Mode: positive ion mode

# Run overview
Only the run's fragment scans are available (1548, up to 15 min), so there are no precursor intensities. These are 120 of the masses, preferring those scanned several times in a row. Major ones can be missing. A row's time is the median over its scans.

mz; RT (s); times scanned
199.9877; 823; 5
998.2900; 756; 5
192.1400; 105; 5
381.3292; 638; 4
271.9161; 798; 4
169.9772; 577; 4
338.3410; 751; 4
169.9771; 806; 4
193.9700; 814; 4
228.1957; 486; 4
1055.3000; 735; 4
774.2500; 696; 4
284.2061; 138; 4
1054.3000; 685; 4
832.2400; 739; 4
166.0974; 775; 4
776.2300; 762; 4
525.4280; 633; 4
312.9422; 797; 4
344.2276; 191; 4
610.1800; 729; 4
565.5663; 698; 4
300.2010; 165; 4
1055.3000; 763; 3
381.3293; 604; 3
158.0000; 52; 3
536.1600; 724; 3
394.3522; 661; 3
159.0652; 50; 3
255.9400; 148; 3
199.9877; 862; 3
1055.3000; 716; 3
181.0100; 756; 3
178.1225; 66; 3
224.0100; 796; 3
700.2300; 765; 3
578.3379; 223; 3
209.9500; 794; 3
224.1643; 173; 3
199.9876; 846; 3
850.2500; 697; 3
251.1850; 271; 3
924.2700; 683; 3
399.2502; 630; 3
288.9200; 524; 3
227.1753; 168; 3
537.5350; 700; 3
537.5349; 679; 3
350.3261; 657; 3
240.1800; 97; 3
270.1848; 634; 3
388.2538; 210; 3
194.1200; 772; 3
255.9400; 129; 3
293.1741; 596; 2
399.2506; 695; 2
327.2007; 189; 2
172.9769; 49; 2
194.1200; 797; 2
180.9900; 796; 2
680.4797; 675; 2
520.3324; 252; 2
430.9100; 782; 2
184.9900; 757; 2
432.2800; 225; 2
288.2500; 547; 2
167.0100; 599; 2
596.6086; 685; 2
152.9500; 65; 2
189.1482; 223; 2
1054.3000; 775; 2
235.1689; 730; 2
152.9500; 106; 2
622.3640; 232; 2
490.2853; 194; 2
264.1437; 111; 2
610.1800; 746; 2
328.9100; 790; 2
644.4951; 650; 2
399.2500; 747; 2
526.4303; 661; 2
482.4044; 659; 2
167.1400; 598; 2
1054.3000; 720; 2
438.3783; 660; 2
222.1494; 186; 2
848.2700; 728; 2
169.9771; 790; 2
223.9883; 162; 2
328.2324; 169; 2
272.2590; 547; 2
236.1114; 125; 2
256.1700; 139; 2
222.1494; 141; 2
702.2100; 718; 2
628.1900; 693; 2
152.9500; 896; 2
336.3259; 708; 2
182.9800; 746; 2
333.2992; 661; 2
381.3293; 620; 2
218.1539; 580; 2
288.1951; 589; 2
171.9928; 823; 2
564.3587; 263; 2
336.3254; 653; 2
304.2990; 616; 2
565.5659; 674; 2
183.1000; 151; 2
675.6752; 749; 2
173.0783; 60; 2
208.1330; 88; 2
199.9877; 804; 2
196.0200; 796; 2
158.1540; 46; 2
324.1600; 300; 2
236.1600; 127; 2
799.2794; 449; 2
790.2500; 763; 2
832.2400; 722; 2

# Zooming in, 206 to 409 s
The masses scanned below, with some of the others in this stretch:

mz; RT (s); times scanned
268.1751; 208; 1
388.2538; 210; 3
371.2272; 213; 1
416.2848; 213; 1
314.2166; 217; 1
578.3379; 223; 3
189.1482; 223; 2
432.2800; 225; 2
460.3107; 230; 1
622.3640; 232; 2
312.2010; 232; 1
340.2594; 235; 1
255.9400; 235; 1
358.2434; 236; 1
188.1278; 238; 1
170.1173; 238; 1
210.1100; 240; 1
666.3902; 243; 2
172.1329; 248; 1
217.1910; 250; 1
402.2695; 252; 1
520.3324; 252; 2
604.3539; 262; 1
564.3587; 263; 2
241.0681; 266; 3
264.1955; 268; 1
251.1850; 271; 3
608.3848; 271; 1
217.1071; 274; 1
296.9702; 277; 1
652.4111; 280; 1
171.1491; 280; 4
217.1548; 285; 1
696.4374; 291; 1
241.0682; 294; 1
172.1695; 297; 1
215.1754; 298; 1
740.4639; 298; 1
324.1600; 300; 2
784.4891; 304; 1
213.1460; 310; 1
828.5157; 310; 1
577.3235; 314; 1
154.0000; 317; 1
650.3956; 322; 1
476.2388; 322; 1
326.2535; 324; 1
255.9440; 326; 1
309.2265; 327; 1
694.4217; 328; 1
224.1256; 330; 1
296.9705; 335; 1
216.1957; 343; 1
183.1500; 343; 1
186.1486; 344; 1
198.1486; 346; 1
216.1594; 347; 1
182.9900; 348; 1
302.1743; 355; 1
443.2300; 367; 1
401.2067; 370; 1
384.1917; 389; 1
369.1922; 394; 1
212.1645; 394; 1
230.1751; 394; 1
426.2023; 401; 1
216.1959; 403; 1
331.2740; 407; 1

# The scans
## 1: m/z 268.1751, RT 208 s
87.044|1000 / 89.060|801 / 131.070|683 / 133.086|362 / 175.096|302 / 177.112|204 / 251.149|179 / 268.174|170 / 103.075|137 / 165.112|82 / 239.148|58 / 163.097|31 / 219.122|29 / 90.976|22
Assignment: Likely formula C11H22O6 ([M+NH4]+, ion C11H26NO6+).
Peak assignments:
- 87.044 C4H7O2+
- 89.060 C4H9O2+ (loss of C7H17NO4)
- 103.075 C5H11O2+ (loss of C6H15NO4)
- 131.070 C6H11O3+
- 133.086 C6H13O3+ (loss of C5H13NO3)
- 165.112 C7H17O4+ (loss of C4H9NO2)
- 175.096 C8H15O4+
- 177.112 C8H17O4+ (loss of C3H9NO2)
- 239.148 C10H23O6+ (loss of CH3N)
- 251.149 C11H23O6+ (loss of NH3)
- 268.174 C11H26NO6+ (precursor)
Ranked candidates for C11H22O6 [M+NH4]+:
- COCCOCCOCCOCCOCC=O 0.22
- methyl 3-[2-[2-(2-methoxyethoxy)ethoxy]ethoxy]propanoate, COCCOCCOCCOCCC(=O)OC 0.14
- not listed 0.64

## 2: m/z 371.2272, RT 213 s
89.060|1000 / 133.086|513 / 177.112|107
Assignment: The ion is C16H35O9+. Class: Organooxygen compounds.
Peak assignments:
- 89.060 C4H9O2+
- 133.086 C6H13O3+
- 177.112 C8H17O4+ (loss of C8H18O5)

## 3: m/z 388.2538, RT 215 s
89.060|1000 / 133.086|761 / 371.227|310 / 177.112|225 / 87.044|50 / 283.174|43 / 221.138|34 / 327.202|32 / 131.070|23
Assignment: [M+NH4]+ of C16H34O9: Octaethylene glycol, OCCOCCOCCOCCOCCOCCOCCOCCO. Class: Organooxygen compounds.
Peak assignments:
- 87.044 C4H7O2+
- 89.060 C4H9O2+
- 133.086 C6H13O3+
- 177.112 C8H17O4+
- 283.174 C12H27O7+ (loss of C4H11NO2)
- 371.227 C16H35O9+ (loss of NH3)
Ranked candidates for C16H34O9 [M+NH4]+:
- Octaethylene glycol, OCCOCCOCCOCCOCCOCCOCCOCCO 0.92
- not listed 0.08

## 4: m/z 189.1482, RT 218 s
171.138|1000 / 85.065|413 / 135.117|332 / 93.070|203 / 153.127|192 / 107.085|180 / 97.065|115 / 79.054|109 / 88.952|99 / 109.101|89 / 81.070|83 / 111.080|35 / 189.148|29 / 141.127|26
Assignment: The ion is C10H21O3+.
Peak assignments:
- 79.054 C6H7+
- 81.070 C6H9+
- 85.065 C5H9O+ (loss of C5H12O2)
- 93.070 C7H9+
- 97.065 C6H9O+
- 107.085 C8H11+
- 109.101 C8H13+
- 135.117 C10H15+ (loss of 3 H2O)
- 153.127 C10H17O+ (loss of 2 H2O)
- 171.138 C10H19O2+ (loss of H2O)
- 189.148 C10H21O3+ (precursor)

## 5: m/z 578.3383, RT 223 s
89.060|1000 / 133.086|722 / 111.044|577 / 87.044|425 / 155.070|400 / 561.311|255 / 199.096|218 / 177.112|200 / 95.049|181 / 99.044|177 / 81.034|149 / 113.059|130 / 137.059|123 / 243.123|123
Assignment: Likely formula C24H48O14 ([M+NH4]+, ion C24H52NO14+). Class: Organooxygen compounds.
Peak assignments:
- 81.034 C5H5O+
- 87.044 C4H7O2+
- 89.060 C4H9O2+
- 95.049 C6H7O+
- 99.044 C5H7O2+
- 111.044 C6H7O2+
- 113.059 C6H9O2+
- 133.086 C6H13O3+
- 137.059 C8H9O2+
- 155.070 C8H11O3+
- 177.112 C8H17O4+
- 199.096 C10H15O4+
- 243.123 C12H19O5+
- 561.311 C24H49O14+ (loss of NH3)

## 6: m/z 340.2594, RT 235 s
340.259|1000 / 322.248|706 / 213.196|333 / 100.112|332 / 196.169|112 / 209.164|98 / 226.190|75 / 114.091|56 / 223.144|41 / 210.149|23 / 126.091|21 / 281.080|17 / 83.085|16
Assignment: Likely formula C18H33N3O3 ([M+H]+, ion C18H34N3O3+). Class: Lactams.
Peak assignments:
- 100.112 C6H14N+
- 114.091 C6H12NO+
- 196.169 C12H22NO+ (loss of C6H12N2O2)
- 209.164 C12H21N2O+ (loss of C6H13NO2)
- 213.196 C12H25N2O+ (loss of C6H9NO2)
- 223.144 C12H19N2O2+ (loss of C6H15NO)
- 226.190 C12H24N3O+ (loss of C6H10O2)
- 322.248 C18H32N3O2+ (loss of H2O)
- 340.259 C18H34N3O3+ (precursor)
Ranked candidates for C18H33N3O3 [M+H]+:
- O=C1CCCCCNC(=O)CCCCC(=O)NCCCCCCN1 (in silico) 0.17
- O=C1CCCCCNC(=O)CCCCCNC(=O)CCCCCN1 0.12
- not listed 0.71

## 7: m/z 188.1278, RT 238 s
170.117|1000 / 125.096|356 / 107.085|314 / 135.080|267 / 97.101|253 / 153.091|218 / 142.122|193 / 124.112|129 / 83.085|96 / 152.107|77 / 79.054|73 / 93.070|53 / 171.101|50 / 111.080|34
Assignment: Tentatively 9-amino-9-oxononanoic acid, NC(=O)CCCCCCCC(=O)O (C9H17NO3, [M+H]+). Class: Fatty Acyls.
Peak assignments:
- 79.054 C6H7+
- 83.085 C6H11+ (loss of C3H7NO3)
- 93.070 C7H9+
- 97.101 C7H13+ (loss of C2H5NO3)
- 107.085 C8H11+
- 124.112 C8H14N+ (loss of CH2O2 + H2O)
- 125.096 C8H13O+ (loss of CH5NO2)
- 135.080 C9H11O+ (loss of 2 H2O + NH3)
- 142.122 C8H16NO+ (loss of CH2O2)
- 152.107 C9H14NO+ (loss of 2 H2O)
- 153.091 C9H13O2+ (loss of H2O + NH3)
- 170.117 C9H16NO2+ (loss of H2O)
- 171.101 C9H15O3+ (loss of NH3)
Ranked candidates for C9H17NO3 [M+H]+:
- 9-amino-9-oxononanoic acid, NC(=O)CCCCCCCC(=O)O 0.53
- 8-amino-7-oxononanoic acid, CC(N)C(=O)CCCCCC(=O)O 0.07
- 8-amino-2-methyl-8-oxooctanoic acid, CC(CCCCCC(N)=O)C(=O)O 0.05
- not listed 0.35

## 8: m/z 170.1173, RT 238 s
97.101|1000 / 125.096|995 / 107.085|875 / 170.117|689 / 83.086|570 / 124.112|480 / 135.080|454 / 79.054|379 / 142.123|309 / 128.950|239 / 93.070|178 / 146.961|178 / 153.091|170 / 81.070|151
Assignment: Comes out with scan 7, and together they fit one molecule, C9H17NO3, as [M+H]+ there and [M+H-H2O]+ here. So this ion is probably C9H16NO2+.
Peak assignments:
- 79.054 C6H7+ (loss of C3H9NO2)
- 81.070 C6H9+ (loss of C3H7NO2)
- 83.086 C6H11+ (loss of C3H5NO2)
- 93.070 C7H9+ (loss of C2H7NO2)
- 97.101 C7H13+ (loss of C2H3NO2)
- 107.085 C8H11+ (loss of CH5NO2)
- 124.112 C8H14N+ (loss of CH2O2)
- 125.096 C8H13O+ (loss of CH3NO)
- 135.080 C9H11O+ (loss of H2O + NH3)
- 142.123 C8H16NO+ (loss of CO)
- 153.091 C9H13O2+ (loss of NH3)
- 170.117 C9H16NO2+ (precursor)

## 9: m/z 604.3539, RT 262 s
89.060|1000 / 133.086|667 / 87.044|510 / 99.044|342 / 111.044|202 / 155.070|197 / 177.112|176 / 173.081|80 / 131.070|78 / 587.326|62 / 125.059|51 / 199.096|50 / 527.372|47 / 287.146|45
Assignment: Likely formula C26H50O14 ([M+NH4]+, ion C26H54NO14+).
Peak assignments:
- 87.044 C4H7O2+
- 89.060 C4H9O2+
- 99.044 C5H7O2+
- 111.044 C6H7O2+
- 125.059 C7H9O2+
- 131.070 C6H11O3+
- 133.086 C6H13O3+
- 155.070 C8H11O3+
- 173.081 C8H13O4+
- 177.112 C8H17O4+
- 199.096 C10H15O4+
- 587.326 C26H51O14+ (loss of NH3)

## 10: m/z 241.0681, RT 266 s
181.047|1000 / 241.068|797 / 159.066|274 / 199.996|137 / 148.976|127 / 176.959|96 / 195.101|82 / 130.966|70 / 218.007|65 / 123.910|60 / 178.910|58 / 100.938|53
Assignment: triacetin, CC(=O)OCC(COC(C)=O)OC(C)=O or a close isomer (C9H14O6, [M+Na]+). Class: Glycerolipids.
Peak assignments:
- 159.066 C7H11O4+ (loss of C2H3NaO2)
- 181.047 C7H10NaO4+ (loss of C2H4O2)
- 241.068 C9H14NaO6+ (precursor)
Ranked candidates for C9H14O6 [M+Na]+:
- triacetin, CC(=O)OCC(COC(C)=O)OC(C)=O 0.44
- not listed 0.56

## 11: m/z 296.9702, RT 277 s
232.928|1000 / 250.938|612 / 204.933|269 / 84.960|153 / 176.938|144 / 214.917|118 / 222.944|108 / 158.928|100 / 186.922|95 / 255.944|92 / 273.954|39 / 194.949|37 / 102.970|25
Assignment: Reads as inorganic or metal-containing ion.

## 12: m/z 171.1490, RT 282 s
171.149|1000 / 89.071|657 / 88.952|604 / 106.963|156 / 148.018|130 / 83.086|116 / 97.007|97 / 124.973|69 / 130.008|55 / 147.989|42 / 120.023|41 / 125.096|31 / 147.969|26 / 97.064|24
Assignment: Likely formula C9H18N2O ([M+H]+, ion C9H19N2O+).

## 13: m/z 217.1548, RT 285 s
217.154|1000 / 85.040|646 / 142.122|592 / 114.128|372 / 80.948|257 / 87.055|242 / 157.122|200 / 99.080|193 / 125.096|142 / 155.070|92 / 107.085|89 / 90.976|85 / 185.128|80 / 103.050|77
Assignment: Tentative composition C10H21N2O3+.
Peak assignments:
- 85.040 C3H5N2O+ (loss of C7H16O2)
- 87.055 C3H7N2O+ (loss of C7H14O2)
- 99.080 C6H11O+ (loss of C4H10N2O2)
- 103.050 C3H7N2O2+ (loss of C7H14O)
- 107.085 C8H11+
- 114.128 C7H16N+ (loss of C3H5NO3)
- 125.096 C8H13O+ (loss of C2H8N2O2)
- 142.122 C8H16NO+ (loss of C2H5NO2)
- 157.122 C9H17O2+ (loss of CH4N2O)
- 185.128 C9H17N2O2+ (loss of CH4O)
- 217.154 C10H21N2O3+ (precursor)

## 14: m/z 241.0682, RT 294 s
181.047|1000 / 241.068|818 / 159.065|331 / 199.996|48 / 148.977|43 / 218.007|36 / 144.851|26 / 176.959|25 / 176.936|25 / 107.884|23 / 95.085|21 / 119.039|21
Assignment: triacetin, CC(=O)OCC(COC(C)=O)OC(C)=O or a close isomer (C9H14O6, [M+Na]+).
Peak assignments:
- 159.065 C7H11O4+ (loss of C2H3NaO2)
- 181.047 C7H10NaO4+ (loss of C2H4O2)
- 241.068 C9H14NaO6+ (precursor)
Ranked candidates for C9H14O6 [M+Na]+:
- triacetin, CC(=O)OCC(COC(C)=O)OC(C)=O 0.45
- not listed 0.55

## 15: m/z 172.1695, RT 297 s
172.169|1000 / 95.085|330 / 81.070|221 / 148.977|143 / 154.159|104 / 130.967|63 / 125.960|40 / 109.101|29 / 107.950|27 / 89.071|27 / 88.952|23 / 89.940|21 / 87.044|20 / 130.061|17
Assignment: The ion is C10H22NO+.
Peak assignments:
- 81.070 C6H9+
- 95.085 C7H11+
- 109.101 C8H13+
- 154.159 C10H20N+ (loss of H2O)
- 172.169 C10H22NO+ (precursor)

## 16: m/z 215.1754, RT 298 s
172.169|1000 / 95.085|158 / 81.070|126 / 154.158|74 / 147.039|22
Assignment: Likely formula C11H22N2O2 ([M+H]+, ion C11H23N2O2+).
Peak assignments:
- 81.070 C6H9+ (loss of C5H14N2O2)
- 95.085 C7H11+ (loss of C4H12N2O2)
- 154.158 C10H20N+ (loss of CH3NO2)
- 172.169 C10H22NO+ (loss of HNCO)
Ranked candidates for C11H22N2O2 [M+H]+:
- N-carbamoyldecanamide, CCCCCCCCCC(=O)NC(N)=O 0.32
- not listed 0.68

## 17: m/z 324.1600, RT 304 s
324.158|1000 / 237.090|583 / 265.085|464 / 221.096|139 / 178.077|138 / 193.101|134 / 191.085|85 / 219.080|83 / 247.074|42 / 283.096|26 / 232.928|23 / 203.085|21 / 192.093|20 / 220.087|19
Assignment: The ion is C20H22NO3+.
Peak assignments:
- 178.077 C14H10+•
- 191.085 C15H11+ (loss of C5H11NO3)
- 193.101 C15H13+ (loss of C5H9NO3)
- 219.080 C16H11O+ (loss of C4H11NO2)
- 221.096 C16H13O+ (loss of C4H9NO2)
- 237.090 C16H13O2+ (loss of C4H9NO)
- 247.074 C17H11O2+
- 265.085 C17H13O3+ (loss of C3H9N)
- 324.158 C20H22NO3+ (precursor)

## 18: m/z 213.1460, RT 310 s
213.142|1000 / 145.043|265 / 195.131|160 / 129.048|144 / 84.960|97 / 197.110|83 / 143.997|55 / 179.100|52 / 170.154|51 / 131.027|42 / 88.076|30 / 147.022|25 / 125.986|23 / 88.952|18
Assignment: Unassigned.

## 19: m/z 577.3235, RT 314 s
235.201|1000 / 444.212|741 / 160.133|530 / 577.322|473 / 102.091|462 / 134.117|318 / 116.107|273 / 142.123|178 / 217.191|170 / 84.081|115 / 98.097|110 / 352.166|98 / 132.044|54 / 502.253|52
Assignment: Fragments with one fitting formula: 160.133 C8H18NO2+, 142.123 C8H16NO+, 134.117 C6H16NO2+, 116.107 C6H14NO+, 102.091 C5H12NO+, 98.097 C6H12N+, 84.081 C5H10N+. Tentative formulas, best first: C29H45N4O8+ 0.08.

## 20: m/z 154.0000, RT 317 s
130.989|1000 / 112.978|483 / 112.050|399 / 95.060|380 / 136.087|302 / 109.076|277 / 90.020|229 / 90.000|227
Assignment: No confident match or formula.

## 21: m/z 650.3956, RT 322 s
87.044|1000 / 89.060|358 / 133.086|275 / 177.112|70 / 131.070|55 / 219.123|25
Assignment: Likely CC(=O)OCCOCCOCCOCCOCCOCCOCCOCCOCCOCCOCCOCCOCCO (C28H56O15, [M+NH4]+). Class: Carboxylic acids and derivatives.
Peak assignments:
- 87.044 C4H7O2+
- 89.060 C4H9O2+
- 131.070 C6H11O3+
- 133.086 C6H13O3+
- 177.112 C8H17O4+
Ranked candidates for C28H56O15 [M+NH4]+:
- CC(=O)OCCOCCOCCOCCOCCOCCOCCOCCOCCOCCOCCOCCOCCO 0.75
- not listed 0.25

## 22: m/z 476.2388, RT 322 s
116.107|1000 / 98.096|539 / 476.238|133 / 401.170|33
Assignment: Tentative formulas, best first: C24H34N3O7+ 0.53. Top candidate: [M+H]+ of C24H33N3O7. Assuming C24H34N3O7+: fragments: 116.107 C6H14NO+, 98.096 C6H12N+.

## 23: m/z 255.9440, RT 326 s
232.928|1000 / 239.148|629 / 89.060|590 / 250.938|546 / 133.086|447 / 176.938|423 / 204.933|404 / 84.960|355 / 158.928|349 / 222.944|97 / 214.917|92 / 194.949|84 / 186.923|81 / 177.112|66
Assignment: Reads as inorganic or metal-containing ion.

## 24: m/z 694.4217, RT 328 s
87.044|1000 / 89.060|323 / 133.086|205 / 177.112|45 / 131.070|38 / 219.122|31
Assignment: Likely formula C30H60O16 ([M+NH4]+, ion C30H64NO16+). Class: Organooxygen compounds.
Peak assignments:
- 87.044 C4H7O2+
- 89.060 C4H9O2+
- 133.086 C6H13O3+
- 177.112 C8H17O4+
Ranked candidates for C30H60O16 [M+NH4]+:
- CC(=O)OCCOCCOCCOCCOCCOCCOCCOCCOCCOCCOCCOCCOCCOCCO (in silico) 0.18
- not listed 0.82

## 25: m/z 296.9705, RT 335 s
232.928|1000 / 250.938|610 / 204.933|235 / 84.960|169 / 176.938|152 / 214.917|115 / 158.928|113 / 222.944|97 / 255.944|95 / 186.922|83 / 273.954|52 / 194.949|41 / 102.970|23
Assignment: Reads as inorganic or metal-containing ion.

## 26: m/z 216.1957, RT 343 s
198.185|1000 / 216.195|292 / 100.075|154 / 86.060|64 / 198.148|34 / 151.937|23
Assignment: Likely formula C12H25NO2 ([M+H]+, ion C12H26NO2+).
Peak assignments:
- 86.060 C4H8NO+ (loss of C8H18O)
- 100.075 C5H10NO+ (loss of C7H16O)
- 198.185 C12H24NO+ (loss of H2O)
- 216.195 C12H26NO2+ (precursor)

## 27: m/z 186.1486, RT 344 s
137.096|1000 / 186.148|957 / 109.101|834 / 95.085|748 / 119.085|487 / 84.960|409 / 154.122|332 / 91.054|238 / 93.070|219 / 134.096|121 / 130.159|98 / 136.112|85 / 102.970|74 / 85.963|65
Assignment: The ion is C10H20NO2+.
Peak assignments:
- 91.054 C7H7+
- 93.070 C7H9+
- 95.085 C7H11+ (loss of C3H9NO2)
- 109.101 C8H13+ (loss of C2H7NO2)
- 119.085 C9H11+
- 130.159 C8H20N+ (loss of C2O2)
- 134.096 C9H12N+
- 136.112 C9H14N+
- 137.096 C9H13O+
- 154.122 C9H16NO+ (loss of CH4O)
- 186.148 C10H20NO2+ (precursor)

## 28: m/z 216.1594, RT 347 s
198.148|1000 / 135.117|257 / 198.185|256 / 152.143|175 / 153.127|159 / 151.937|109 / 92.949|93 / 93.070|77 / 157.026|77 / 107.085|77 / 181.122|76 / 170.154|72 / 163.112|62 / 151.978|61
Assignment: Likely formula C11H21NO3 ([M+H]+, ion C11H22NO3+).
Peak assignments:
- 93.070 C7H9+
- 107.085 C8H11+
- 135.117 C10H15+
- 152.143 C10H18N+ (loss of CH2O2 + H2O)
- 153.127 C10H17O+ (loss of CH5NO2)
- 163.112 C11H15O+ (loss of 2 H2O + NH3)
- 170.154 C10H20NO+ (loss of CH2O2)
- 181.122 C11H17O2+ (loss of H2O + NH3)
- 198.148 C11H20NO2+ (loss of H2O)
Ranked candidates for C11H21NO3 [M+H]+:
- 11-amino-11-oxoundecanoic acid, NC(=O)CCCCCCCCCC(=O)O (in silico) 0.19
- 11-amino-2-oxoundecanoic acid, NCCCCCCCCCC(=O)C(=O)O 0.03
- not listed 0.78

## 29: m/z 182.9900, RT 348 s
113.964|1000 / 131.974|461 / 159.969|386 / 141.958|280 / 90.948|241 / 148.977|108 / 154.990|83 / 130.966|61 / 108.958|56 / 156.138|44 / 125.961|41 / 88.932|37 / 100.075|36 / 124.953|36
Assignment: Reads as inorganic or metal-containing ion.

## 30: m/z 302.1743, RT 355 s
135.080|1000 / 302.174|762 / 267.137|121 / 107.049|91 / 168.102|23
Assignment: The ion is C18H24NO3+. Class: Benzene and substituted derivatives.
Peak assignments:
- 107.049 C7H7O+ (loss of C11H17NO2)
- 135.080 C9H11O+ (loss of C9H13NO2)
- 267.137 C18H19O2+ (loss of H2O + NH3)
- 302.174 C18H24NO3+ (precursor)

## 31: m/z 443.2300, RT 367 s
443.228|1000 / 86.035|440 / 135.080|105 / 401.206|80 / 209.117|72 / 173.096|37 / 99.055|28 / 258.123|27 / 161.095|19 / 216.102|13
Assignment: Likely formula C23H30N4O5 ([M+H]+, ion C23H31N4O5+).
Peak assignments:
- 99.055 C4H7N2O+
- 135.080 C9H11O+
- 161.095 C11H13O+
- 173.096 C12H13O+
- 209.117 C12H17O3+
- 258.123 C14H16N3O2+ (loss of C9H15NO3)
- 401.206 C22H29N2O5+ (loss of CH2N2)
- 443.228 C23H31N4O5+ (precursor)

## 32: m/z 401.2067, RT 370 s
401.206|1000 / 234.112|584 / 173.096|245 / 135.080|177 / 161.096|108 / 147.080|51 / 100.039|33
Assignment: Likely formula C22H28N2O5 ([M+H]+, ion C22H29N2O5+).
Peak assignments:
- 100.039 C4H6NO2+
- 135.080 C9H11O+
- 147.080 C10H11O+
- 161.096 C11H13O+
- 173.096 C12H13O+
- 234.112 C13H16NO3+ (loss of C9H13NO2)
- 401.206 C22H29N2O5+ (precursor)
Ranked candidates for C22H28N2O5 [M+H]+:
- CC(Cc1ccc(OCC2CNC(=O)O2)cc1)NCC(O)COc1ccccc1 (in silico) 0.20
- not listed 0.80

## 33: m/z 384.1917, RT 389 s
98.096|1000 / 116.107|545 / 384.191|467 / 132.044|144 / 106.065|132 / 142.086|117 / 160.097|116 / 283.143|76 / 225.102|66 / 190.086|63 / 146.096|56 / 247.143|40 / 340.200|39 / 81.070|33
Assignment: Likely formula C21H25N3O4 ([M+H]+, ion C21H26N3O4+).
Peak assignments:
- 98.096 C6H12N+
- 106.065 C7H8N+
- 116.107 C6H14NO+
- 132.044 C8H6NO+
- 142.086 C7H12NO2+
- 146.096 C10H12N+
- 160.097 C7H14NO3+
- 190.086 C11H12NO2+ (loss of C10H14N2O2)
- 225.102 C14H13N2O+ (loss of C7H13NO3)
- 283.143 C17H19N2O2+ (loss of C4H7NO2)
- 384.191 C21H26N3O4+ (precursor)

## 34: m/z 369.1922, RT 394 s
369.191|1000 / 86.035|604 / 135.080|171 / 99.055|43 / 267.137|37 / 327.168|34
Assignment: Tentative formulas, best first: C20H25N4O3+ 0.71. Top candidate: [M+H]+ of C20H24N4O3. Assuming C20H25N4O3+: fragments: 267.137 C18H19O2+, 135.080 C9H11O+, 99.055 C4H7N2O+.

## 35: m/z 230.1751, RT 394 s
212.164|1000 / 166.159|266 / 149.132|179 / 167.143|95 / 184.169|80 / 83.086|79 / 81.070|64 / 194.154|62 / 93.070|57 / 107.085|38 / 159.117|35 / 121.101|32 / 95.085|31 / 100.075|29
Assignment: Likely formula C12H23NO3 ([M+H]+, ion C12H24NO3+). Class: Fatty Acyls.
Peak assignments:
- 81.070 C6H9+ (loss of C6H15NO3)
- 83.086 C6H11+ (loss of C6H13NO3)
- 93.070 C7H9+
- 149.132 C11H17+
- 166.159 C11H20N+ (loss of CH2O2 + H2O)
- 167.143 C11H19O+ (loss of CH5NO2)
- 184.169 C11H22NO+ (loss of CH2O2)
- 194.154 C12H20NO+ (loss of 2 H2O)
- 212.164 C12H22NO2+ (loss of H2O)
Ranked candidates for C12H23NO3 [M+H]+:
- 12-amino-12-oxododecanoic acid, NC(=O)CCCCCCCCCCC(=O)O (in silico) 0.21
- not listed 0.79

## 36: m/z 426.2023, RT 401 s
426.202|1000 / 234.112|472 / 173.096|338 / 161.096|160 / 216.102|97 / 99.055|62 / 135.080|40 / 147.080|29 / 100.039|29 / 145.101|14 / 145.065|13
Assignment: The ion is C23H28N3O5+.
Peak assignments:
- 99.055 C4H7N2O+
- 100.039 C4H6NO2+
- 135.080 C9H11O+
- 147.080 C10H11O+
- 161.096 C11H13O+
- 173.096 C12H13O+
- 216.102 C13H14NO2+
- 234.112 C13H16NO3+ (loss of C10H12N2O2)
- 426.202 C23H28N3O5+ (precursor)

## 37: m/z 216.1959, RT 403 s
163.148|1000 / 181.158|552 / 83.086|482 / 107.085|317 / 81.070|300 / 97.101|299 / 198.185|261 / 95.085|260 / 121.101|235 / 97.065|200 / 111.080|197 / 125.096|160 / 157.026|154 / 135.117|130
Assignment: The ion is C12H26NO2+.
Peak assignments:
- 81.070 C6H9+
- 83.086 C6H11+ (loss of C6H15NO2)
- 95.085 C7H11+
- 97.065 C6H9O+
- 97.101 C7H13+ (loss of C5H13NO2)
- 107.085 C8H11+
- 111.080 C7H11O+
- 121.101 C9H13+
- 135.117 C10H15+
- 163.148 C12H19+ (loss of 2 H2O + NH3)
- 181.158 C12H21O+ (loss of H2O + NH3)
- 198.185 C12H24NO+ (loss of H2O)

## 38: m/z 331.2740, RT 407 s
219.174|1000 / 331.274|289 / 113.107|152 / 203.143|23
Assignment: Likely formula C21H34N2O ([M+H]+, ion C21H35N2O+). Class: Benzene and substituted derivatives.
Peak assignments:
- 113.107 C6H13N2+
- 219.174 C15H23O+ (loss of C6H12N2)
- 331.274 C21H35N2O+ (precursor)

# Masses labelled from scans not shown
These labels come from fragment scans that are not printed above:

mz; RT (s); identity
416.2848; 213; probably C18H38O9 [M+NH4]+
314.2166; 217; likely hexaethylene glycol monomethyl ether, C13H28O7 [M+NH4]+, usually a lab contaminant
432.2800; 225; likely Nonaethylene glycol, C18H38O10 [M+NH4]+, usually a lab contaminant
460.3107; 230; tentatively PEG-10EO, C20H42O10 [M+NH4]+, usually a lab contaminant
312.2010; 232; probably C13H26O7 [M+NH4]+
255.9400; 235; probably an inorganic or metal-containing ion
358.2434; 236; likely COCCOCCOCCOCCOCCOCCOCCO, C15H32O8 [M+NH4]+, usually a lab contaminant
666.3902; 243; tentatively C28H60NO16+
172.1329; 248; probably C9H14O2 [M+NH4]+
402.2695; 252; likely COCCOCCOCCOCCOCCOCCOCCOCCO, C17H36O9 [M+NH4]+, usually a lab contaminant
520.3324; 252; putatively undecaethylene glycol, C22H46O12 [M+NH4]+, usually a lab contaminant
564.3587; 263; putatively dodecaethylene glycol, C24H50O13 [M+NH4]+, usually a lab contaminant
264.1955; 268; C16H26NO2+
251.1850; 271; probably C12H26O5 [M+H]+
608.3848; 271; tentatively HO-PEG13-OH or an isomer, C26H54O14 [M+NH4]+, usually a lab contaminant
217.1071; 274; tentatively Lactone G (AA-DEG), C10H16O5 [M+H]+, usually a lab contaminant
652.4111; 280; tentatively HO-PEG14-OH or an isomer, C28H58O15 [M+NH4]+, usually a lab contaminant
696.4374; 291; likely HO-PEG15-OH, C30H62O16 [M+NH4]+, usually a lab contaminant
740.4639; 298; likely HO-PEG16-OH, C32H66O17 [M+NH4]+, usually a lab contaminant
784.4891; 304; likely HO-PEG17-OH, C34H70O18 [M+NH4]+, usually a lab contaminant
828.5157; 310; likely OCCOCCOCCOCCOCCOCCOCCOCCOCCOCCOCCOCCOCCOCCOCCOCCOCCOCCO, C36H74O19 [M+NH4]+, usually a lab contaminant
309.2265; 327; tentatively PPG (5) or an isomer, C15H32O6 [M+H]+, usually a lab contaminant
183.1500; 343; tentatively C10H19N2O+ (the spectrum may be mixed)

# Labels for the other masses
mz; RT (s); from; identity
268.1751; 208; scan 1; probably C11H22O6 [M+NH4]+
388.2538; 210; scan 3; Octaethylene glycol, C16H34O9 [M+NH4]+, usually a lab contaminant
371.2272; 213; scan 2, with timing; probably [M+H]+ of the molecule that gives 388.2538 (Octaethylene glycol), usually a lab contaminant
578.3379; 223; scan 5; probably C24H48O14 [M+NH4]+
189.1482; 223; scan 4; C10H21O3+
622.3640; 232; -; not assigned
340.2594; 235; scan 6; probably C18H33N3O3 [M+H]+
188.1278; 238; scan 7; tentatively 9-amino-9-oxononanoic acid, C9H17NO3 [M+H]+
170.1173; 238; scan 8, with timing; probably [M+H-H2O]+ of the molecule that gives 188.1278 (tentatively 9-amino-9-oxononanoic acid)
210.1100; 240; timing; probably [M+Na]+ of the molecule that gives 188.1278 (tentatively 9-amino-9-oxononanoic acid)
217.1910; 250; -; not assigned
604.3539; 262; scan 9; probably C26H50O14 [M+NH4]+
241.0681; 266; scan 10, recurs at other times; triacetin or an isomer, C9H14O6 [M+Na]+ (perhaps background, or a peak's tail)
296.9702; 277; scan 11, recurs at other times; probably an inorganic or metal-containing ion (perhaps background, or a peak's tail)
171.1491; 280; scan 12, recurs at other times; probably C9H18N2O [M+H]+ (perhaps background, or a peak's tail)
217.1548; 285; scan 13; tentatively C10H21N2O3+
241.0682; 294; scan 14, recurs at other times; triacetin or an isomer, C9H14O6 [M+Na]+ (perhaps background, or a peak's tail)
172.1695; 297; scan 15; C10H22NO+
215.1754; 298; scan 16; probably C11H22N2O2 [M+H]+
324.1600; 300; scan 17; C20H22NO3+
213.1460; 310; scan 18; not assigned
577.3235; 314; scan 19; not assigned
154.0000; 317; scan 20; not assigned
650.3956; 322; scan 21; likely CC(=O)OCCOCCOCCOCCOCCOCCOCCOCCOCCOCCOCCOCCOCCO, C28H56O15 [M+NH4]+, usually a lab contaminant
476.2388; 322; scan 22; not assigned
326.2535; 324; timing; probably [M+NH4]+ of the molecule that gives 309.2265 (tentatively PPG (5) or an isomer), usually a lab contaminant
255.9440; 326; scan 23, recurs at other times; probably an inorganic or metal-containing ion (perhaps background, or a peak's tail)
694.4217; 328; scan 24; probably C30H60O16 [M+NH4]+
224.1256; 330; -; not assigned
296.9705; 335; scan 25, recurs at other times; probably an inorganic or metal-containing ion (perhaps background, or a peak's tail)
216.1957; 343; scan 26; probably C12H25NO2 [M+H]+
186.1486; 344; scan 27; C10H20NO2+
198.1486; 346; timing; probably [M+H-H2O]+ of the molecule that gives 216.1594 (C11H21NO3)
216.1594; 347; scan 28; probably C11H21NO3 [M+H]+
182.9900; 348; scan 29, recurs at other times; probably an inorganic or metal-containing ion (perhaps background, or a peak's tail)
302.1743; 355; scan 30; C18H24NO3+
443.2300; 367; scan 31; probably C23H30N4O5 [M+H]+
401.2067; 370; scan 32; probably C22H28N2O5 [M+H]+
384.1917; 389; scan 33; probably C21H25N3O4 [M+H]+
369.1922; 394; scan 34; not assigned
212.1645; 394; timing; probably [M+H-H2O]+ of the molecule that gives 230.1751 (C12H23NO3)
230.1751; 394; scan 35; probably C12H23NO3 [M+H]+
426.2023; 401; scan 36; C23H28N3O5+
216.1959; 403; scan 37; C12H26NO2+
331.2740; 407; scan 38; probably C21H34N2O [M+H]+

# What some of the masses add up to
- At 210 s, 2 masses probably come from one molecule, Octaethylene glycol (C16H34O9), usually a lab contaminant: 388.2538 [M+NH4]+ and 371.2272 [M+H]+.
- At 238 s, 3 masses probably come from one molecule, tentatively 9-amino-9-oxononanoic acid (C9H17NO3): 188.1278 [M+H]+, 210.1100 [M+Na]+ and 170.1173 [M+H-H2O]+.
- At 327 s, 2 masses probably come from one molecule, tentatively PPG (5) or an isomer (C15H32O6), usually a lab contaminant: 309.2265 [M+H]+ and 326.2535 [M+NH4]+.
- At 347 s, 2 masses probably come from one molecule, C11H21NO3: 216.1594 [M+H]+ and 198.1486 [M+H-H2O]+.
- At 394 s, 2 masses probably come from one molecule, C12H23NO3: 230.1751 [M+H]+ and 212.1645 [M+H-H2O]+.